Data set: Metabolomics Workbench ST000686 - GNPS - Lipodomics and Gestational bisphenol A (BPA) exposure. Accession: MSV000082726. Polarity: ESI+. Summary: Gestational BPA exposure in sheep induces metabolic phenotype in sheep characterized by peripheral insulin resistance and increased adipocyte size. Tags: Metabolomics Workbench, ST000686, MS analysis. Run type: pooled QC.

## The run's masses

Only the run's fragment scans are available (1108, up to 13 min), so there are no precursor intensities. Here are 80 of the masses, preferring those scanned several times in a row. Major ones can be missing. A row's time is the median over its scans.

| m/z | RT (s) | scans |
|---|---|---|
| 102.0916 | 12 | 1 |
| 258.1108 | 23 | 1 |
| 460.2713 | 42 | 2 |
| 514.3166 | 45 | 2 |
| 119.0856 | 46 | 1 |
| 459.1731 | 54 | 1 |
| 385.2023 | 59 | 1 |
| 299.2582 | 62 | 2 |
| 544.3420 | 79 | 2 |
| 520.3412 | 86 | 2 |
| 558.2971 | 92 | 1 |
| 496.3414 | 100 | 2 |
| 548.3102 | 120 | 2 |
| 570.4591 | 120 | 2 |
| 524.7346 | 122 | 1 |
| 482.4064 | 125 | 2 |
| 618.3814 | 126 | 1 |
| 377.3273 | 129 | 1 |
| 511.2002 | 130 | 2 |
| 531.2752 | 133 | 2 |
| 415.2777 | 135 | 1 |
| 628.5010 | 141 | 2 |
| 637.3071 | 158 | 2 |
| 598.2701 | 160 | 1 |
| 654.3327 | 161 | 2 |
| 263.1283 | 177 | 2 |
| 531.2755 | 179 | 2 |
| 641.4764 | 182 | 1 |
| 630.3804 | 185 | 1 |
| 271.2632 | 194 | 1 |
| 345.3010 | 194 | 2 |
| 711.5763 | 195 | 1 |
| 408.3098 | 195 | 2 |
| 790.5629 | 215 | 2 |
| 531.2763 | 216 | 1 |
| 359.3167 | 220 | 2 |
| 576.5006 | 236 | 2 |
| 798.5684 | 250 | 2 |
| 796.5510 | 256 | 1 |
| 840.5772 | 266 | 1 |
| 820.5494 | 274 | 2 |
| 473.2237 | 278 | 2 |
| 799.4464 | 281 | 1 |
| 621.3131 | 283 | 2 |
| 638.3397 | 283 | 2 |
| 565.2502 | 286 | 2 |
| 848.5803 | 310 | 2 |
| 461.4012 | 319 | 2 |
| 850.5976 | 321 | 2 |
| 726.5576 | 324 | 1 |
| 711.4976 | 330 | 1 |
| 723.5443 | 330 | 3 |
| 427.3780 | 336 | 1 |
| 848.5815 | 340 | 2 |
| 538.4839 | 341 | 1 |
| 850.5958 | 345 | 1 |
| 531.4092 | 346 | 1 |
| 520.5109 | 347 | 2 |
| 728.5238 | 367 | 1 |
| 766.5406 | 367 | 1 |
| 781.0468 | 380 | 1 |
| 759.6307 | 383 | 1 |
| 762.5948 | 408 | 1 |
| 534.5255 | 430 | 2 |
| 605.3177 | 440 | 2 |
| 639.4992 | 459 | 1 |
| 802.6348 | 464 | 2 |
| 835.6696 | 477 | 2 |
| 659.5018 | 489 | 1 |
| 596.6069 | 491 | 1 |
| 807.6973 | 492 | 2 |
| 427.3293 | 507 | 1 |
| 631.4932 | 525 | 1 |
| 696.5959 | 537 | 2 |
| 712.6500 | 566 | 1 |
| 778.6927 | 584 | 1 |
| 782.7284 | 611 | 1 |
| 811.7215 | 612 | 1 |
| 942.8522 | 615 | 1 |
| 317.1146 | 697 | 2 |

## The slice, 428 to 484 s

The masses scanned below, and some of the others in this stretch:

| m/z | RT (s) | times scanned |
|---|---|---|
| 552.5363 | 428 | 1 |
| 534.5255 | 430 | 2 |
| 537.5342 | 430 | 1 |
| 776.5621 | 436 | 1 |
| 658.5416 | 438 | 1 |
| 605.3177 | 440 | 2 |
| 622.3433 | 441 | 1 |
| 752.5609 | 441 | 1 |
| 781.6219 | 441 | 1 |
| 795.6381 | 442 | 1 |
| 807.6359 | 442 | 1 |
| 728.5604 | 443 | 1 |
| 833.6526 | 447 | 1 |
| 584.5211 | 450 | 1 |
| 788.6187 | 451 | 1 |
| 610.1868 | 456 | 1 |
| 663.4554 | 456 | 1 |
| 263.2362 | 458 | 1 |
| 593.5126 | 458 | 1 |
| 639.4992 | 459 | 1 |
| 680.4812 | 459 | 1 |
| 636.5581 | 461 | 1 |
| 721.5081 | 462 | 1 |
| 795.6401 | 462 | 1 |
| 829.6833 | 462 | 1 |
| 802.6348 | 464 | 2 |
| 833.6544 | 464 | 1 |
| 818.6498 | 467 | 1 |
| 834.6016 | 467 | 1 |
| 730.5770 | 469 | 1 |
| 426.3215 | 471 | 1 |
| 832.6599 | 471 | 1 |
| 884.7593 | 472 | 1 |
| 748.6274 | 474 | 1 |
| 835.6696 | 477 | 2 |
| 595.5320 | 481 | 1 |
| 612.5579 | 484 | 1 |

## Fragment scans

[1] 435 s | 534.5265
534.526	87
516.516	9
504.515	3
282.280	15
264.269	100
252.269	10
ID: Fragments are those of a ceramide. Mass fits Cer 18:1;O2/17:0, C35H69NO3, as [M+H-H2O]+.
Assigned peaks: 534.526 precursor | 516.516 C35H66NO+ (loss of H2O) | 282.280 C18H36NO+ | 264.269 C18H34N+ | 252.269 C17H34N+

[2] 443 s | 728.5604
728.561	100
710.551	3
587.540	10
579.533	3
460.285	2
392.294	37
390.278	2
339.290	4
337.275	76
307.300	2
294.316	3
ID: A weak lead: PE O-36:3, C41H78NO7P, [M+H]+.
Assigned peaks: 728.561 precursor | 710.551 C41H77NO6P+ (loss of H2O) | 587.540 C39H71O3+ | 579.533 C37H71O4+ | 339.290 C21H39O3+

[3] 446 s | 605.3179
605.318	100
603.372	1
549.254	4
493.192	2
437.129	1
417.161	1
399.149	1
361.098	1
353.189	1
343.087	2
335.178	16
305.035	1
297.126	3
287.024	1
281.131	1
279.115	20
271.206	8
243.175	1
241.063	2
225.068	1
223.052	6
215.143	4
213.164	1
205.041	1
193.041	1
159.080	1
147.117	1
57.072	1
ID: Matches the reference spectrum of Bis (2,4-di-tert-butylphenyl) pentaerythritol diphosphite. Formula C33H50O6P2, ion [M+H]+, structure CC(C)(C)c1ccc(OP2OCC3(CO2)COP(Oc2ccc(C(C)(C)C)cc2C(C)(C)C)OC3)c(C(C)(C)C)c1. No standard was run, so an isomer is possible.
Assigned peaks: 605.318 precursor | 335.178 C19H28O3P+ | 271.206 C19H27O+ | 243.175 C17H23O+ | 215.143 C15H19O+ | 213.164 C16H21+ | 159.080 C11H11O+

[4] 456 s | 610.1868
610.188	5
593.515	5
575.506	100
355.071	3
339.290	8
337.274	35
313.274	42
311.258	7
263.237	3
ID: Likely siloxane background ion. A better scan would help confirm this.

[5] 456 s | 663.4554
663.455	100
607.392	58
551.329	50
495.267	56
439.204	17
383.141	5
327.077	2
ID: C42H63O4P, seen as [M+H]+. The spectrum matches Tris(2,4-di-tert-butylphenyl)phosphate, CC(C)(C)c1ccc(OP(=O)(Oc2ccc(C(C)(C)C)cc2C(C)(C)C)Oc2ccc(C(C)(C)C)cc2C(C)(C)C)c(C(C)(C)C)c1 (MSI level 2). Compound class: Organic acids and derivatives / Organic phosphoric acids and derivatives.
Assigned peaks: 663.455 precursor | 607.392 C38H56O4P+ (loss of C4H8) | 551.329 C34H48O4P+ | 495.267 C30H40O4P+ | 439.204 C26H32O4P+ | 383.141 C22H24O4P+

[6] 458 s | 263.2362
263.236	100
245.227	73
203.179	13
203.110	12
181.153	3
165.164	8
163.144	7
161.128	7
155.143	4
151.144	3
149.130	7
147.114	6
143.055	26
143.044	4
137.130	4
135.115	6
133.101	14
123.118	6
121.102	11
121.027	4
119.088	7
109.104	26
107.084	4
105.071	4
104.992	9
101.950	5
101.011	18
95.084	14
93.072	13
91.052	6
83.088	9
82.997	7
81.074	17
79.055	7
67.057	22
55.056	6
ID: Small ions: 165.164 C12H21+, 133.101 C10H13+, 79.055 C6H7+.

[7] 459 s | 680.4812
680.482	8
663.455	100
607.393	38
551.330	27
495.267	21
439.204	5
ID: Comes out with scan 5, and together they fit one molecule, C42H63O4P, as [M+H]+ there and [M+NH4]+ here. [M+NH4]+ of C42H63O4P, probably Tris(2,4-di-tert-butylphenyl)phosphate, CC(C)(C)c1ccc(OP(=O)(Oc2ccc(C(C)(C)C)cc2C(C)(C)C)Oc2ccc(C(C)(C)C)cc2C(C)(C)C)c(C(C)(C)C)c1. Class: Organic phosphoric acids and derivatives.
Assigned peaks: 680.482 precursor | 663.455 C42H64O4P+ (loss of NH3) | 607.393 C38H56O4P+ (loss of C4H11N) | 551.330 C34H48O4P+ | 495.267 C30H40O4P+ | 439.204 C26H32O4P+
Structure candidates for C42H63O4P [M+NH4]+, most likely first: Tris(2,4-di-tert-butylphenyl)phosphate, CC(C)(C)c1ccc(OP(=O)(Oc2ccc(C(C)(C)C)cc2C(C)(C)C)Oc2ccc(C(C)(C)C)cc2C(C)(C)C)c(C(C)(C)C)c1, p=0.73 | tris(3,5-ditert-butylphenyl) phosphate, CC(C)(C)c1cc(OP(=O)(Oc2cc(C(C)(C)C)cc(C(C)(C)C)c2)Oc2cc(C(C)(C)C)cc(C(C)(C)C)c2)cc(C(C)(C)C)c1, p=0.04 | not listed, p=0.23

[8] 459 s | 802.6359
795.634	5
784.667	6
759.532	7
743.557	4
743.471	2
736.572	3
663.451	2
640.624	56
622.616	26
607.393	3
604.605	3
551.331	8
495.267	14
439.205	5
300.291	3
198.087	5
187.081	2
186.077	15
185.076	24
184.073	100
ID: Ion C45H89NO8P+, likely [M+H]+ of C45H88NO8P; structure open.
Assigned peaks: 640.624 C40H82NO4+ | 198.087 C6H17NO4P+ | 184.073 C5H15NO4P+

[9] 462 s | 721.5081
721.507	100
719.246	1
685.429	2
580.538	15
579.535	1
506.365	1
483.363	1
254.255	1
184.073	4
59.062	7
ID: Tentative composition C44H70N2O4P+. This ion alone may not settle the call.

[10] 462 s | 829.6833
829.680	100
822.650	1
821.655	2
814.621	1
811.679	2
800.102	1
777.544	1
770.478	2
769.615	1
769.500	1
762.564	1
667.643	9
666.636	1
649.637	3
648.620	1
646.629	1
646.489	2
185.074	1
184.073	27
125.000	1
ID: A weak lead: SM 42:2;O3, C47H93N2O7P, [M+H]+.
Assigned peaks: 829.680 precursor | 184.073 C5H15NO4P+

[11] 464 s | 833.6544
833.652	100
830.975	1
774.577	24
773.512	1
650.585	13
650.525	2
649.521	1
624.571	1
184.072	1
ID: [M+Na]+ of SM 42:3;O2, C47H91N2O6P.
Assigned peaks: 833.652 precursor | 774.577 C44H82NNaO6P+ (loss of C3H9N)

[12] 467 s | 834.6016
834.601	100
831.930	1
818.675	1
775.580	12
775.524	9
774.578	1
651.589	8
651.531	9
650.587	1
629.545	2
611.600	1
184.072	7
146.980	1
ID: Losses from the precursor: C3H9N to 775.524, C2H4O2 to 774.578.

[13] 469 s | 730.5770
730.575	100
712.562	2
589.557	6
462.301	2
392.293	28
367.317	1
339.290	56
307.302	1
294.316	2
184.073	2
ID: A weak lead: PE O-36:2, C41H80NO7P, [M+H]+.
Assigned peaks: 730.575 precursor | 589.557 C39H73O3+ | 339.290 C21H39O3+ | 294.316 C20H40N+

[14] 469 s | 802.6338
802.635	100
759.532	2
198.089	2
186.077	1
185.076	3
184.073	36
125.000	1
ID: PC 37:1, C45H88NO8P, [M+H]+; phosphatidylcholine by its class-specific fragments. Only the total of carbons and double bonds is known.
Assigned peaks: 802.635 precursor | 198.089 C6H17NO4P+ | 184.073 C5H15NO4P+

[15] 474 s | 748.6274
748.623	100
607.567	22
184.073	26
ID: A weak lead: PC O-34:0, C42H86NO7P, [M+H]+.
Assigned peaks: 748.623 precursor | 607.567 C39H75O4+ | 184.073 C5H15NO4P+

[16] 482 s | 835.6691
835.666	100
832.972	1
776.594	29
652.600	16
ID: Probably SM 42:2;O2, C47H93N2O6P, as [M+Na]+.
Assigned peaks: 835.666 precursor | 776.594 C44H84NNaO6P+ (loss of C3H9N)

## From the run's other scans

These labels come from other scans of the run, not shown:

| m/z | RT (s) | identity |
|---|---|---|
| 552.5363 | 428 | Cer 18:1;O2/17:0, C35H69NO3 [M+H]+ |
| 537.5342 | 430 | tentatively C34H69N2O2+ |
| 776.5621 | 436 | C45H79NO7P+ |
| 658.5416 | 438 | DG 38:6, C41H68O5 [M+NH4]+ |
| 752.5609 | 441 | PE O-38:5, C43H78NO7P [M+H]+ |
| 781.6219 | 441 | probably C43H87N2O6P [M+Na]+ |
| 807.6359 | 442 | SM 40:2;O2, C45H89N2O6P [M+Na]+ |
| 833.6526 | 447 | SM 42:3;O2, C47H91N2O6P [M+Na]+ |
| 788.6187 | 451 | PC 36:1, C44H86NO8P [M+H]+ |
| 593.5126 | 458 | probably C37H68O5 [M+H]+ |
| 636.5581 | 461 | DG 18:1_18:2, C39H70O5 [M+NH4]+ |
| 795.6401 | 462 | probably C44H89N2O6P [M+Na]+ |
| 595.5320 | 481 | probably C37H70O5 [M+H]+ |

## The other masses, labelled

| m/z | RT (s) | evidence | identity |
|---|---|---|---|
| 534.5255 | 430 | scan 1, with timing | probably [M+H-H2O]+ of the molecule that gives 552.5363 (Cer 18:1;O2/17:0) |
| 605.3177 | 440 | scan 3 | putatively Bis (2,4-di-tert-butylphenyl) pentaerythritol diphosphite, C33H50O6P2 [M+H]+, usually a lab contaminant |
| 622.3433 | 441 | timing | probably [M+NH4]+ of the molecule that gives 605.3177 (C33H50O6P2), usually a lab contaminant |
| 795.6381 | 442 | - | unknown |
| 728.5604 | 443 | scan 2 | tentatively PE O-36:3, C41H78NO7P [M+H]+ |
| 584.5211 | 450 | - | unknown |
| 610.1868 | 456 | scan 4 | probably a siloxane background ion |
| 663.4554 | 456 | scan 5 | putatively Tris(2,4-di-tert-butylphenyl)phosphate, C42H63O4P [M+H]+, usually a lab contaminant |
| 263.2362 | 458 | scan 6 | unknown |
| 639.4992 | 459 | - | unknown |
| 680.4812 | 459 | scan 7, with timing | probably [M+NH4]+ of the molecule that gives 663.4554 (putatively Tris(2,4-di-tert-butylphenyl)phosphate), usually a lab contaminant |
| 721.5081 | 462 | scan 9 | tentatively C44H70N2O4P+ |
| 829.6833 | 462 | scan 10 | tentatively SM 42:2;O3, C47H93N2O7P [M+H]+ |
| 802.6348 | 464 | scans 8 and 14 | PC 37:1, C45H88NO8P [M+H]+ |
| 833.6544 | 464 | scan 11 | SM 42:3;O2, C47H91N2O6P [M+Na]+ |
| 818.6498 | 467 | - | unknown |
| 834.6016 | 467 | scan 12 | unknown |
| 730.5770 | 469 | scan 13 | tentatively PE O-36:2, C41H80NO7P [M+H]+ |
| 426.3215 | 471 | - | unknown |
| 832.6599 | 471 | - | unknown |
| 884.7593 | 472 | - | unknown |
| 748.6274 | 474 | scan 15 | tentatively PC O-34:0, C42H86NO7P [M+H]+ |
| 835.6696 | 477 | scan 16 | likely SM 42:2;O2, C47H93N2O6P [M+Na]+ |
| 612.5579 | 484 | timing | probably [M+NH4]+ of the molecule that gives 595.5320 (C37H70O5) |

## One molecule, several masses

- At 428 s, 2 masses probably come from one molecule, Cer 18:1;O2/17:0 (C35H69NO3): 552.5363 [M+H]+ and 534.5255 [M+H-H2O]+.
- At 440 s, 2 masses probably come from one molecule, putatively Bis (2,4-di-tert-butylphenyl) pentaerythritol diphosphite (C33H50O6P2), usually a lab contaminant: 605.3177 [M+H]+ and 622.3433 [M+NH4]+.
- At 456 s, 2 masses probably come from one molecule, putatively Tris(2,4-di-tert-butylphenyl)phosphate (C42H63O4P), usually a lab contaminant: 663.4554 [M+H]+ and 680.4812 [M+NH4]+.
- At 481 s, 2 masses probably come from one molecule, C37H70O5: 595.5320 [M+H]+ and 612.5579 [M+NH4]+.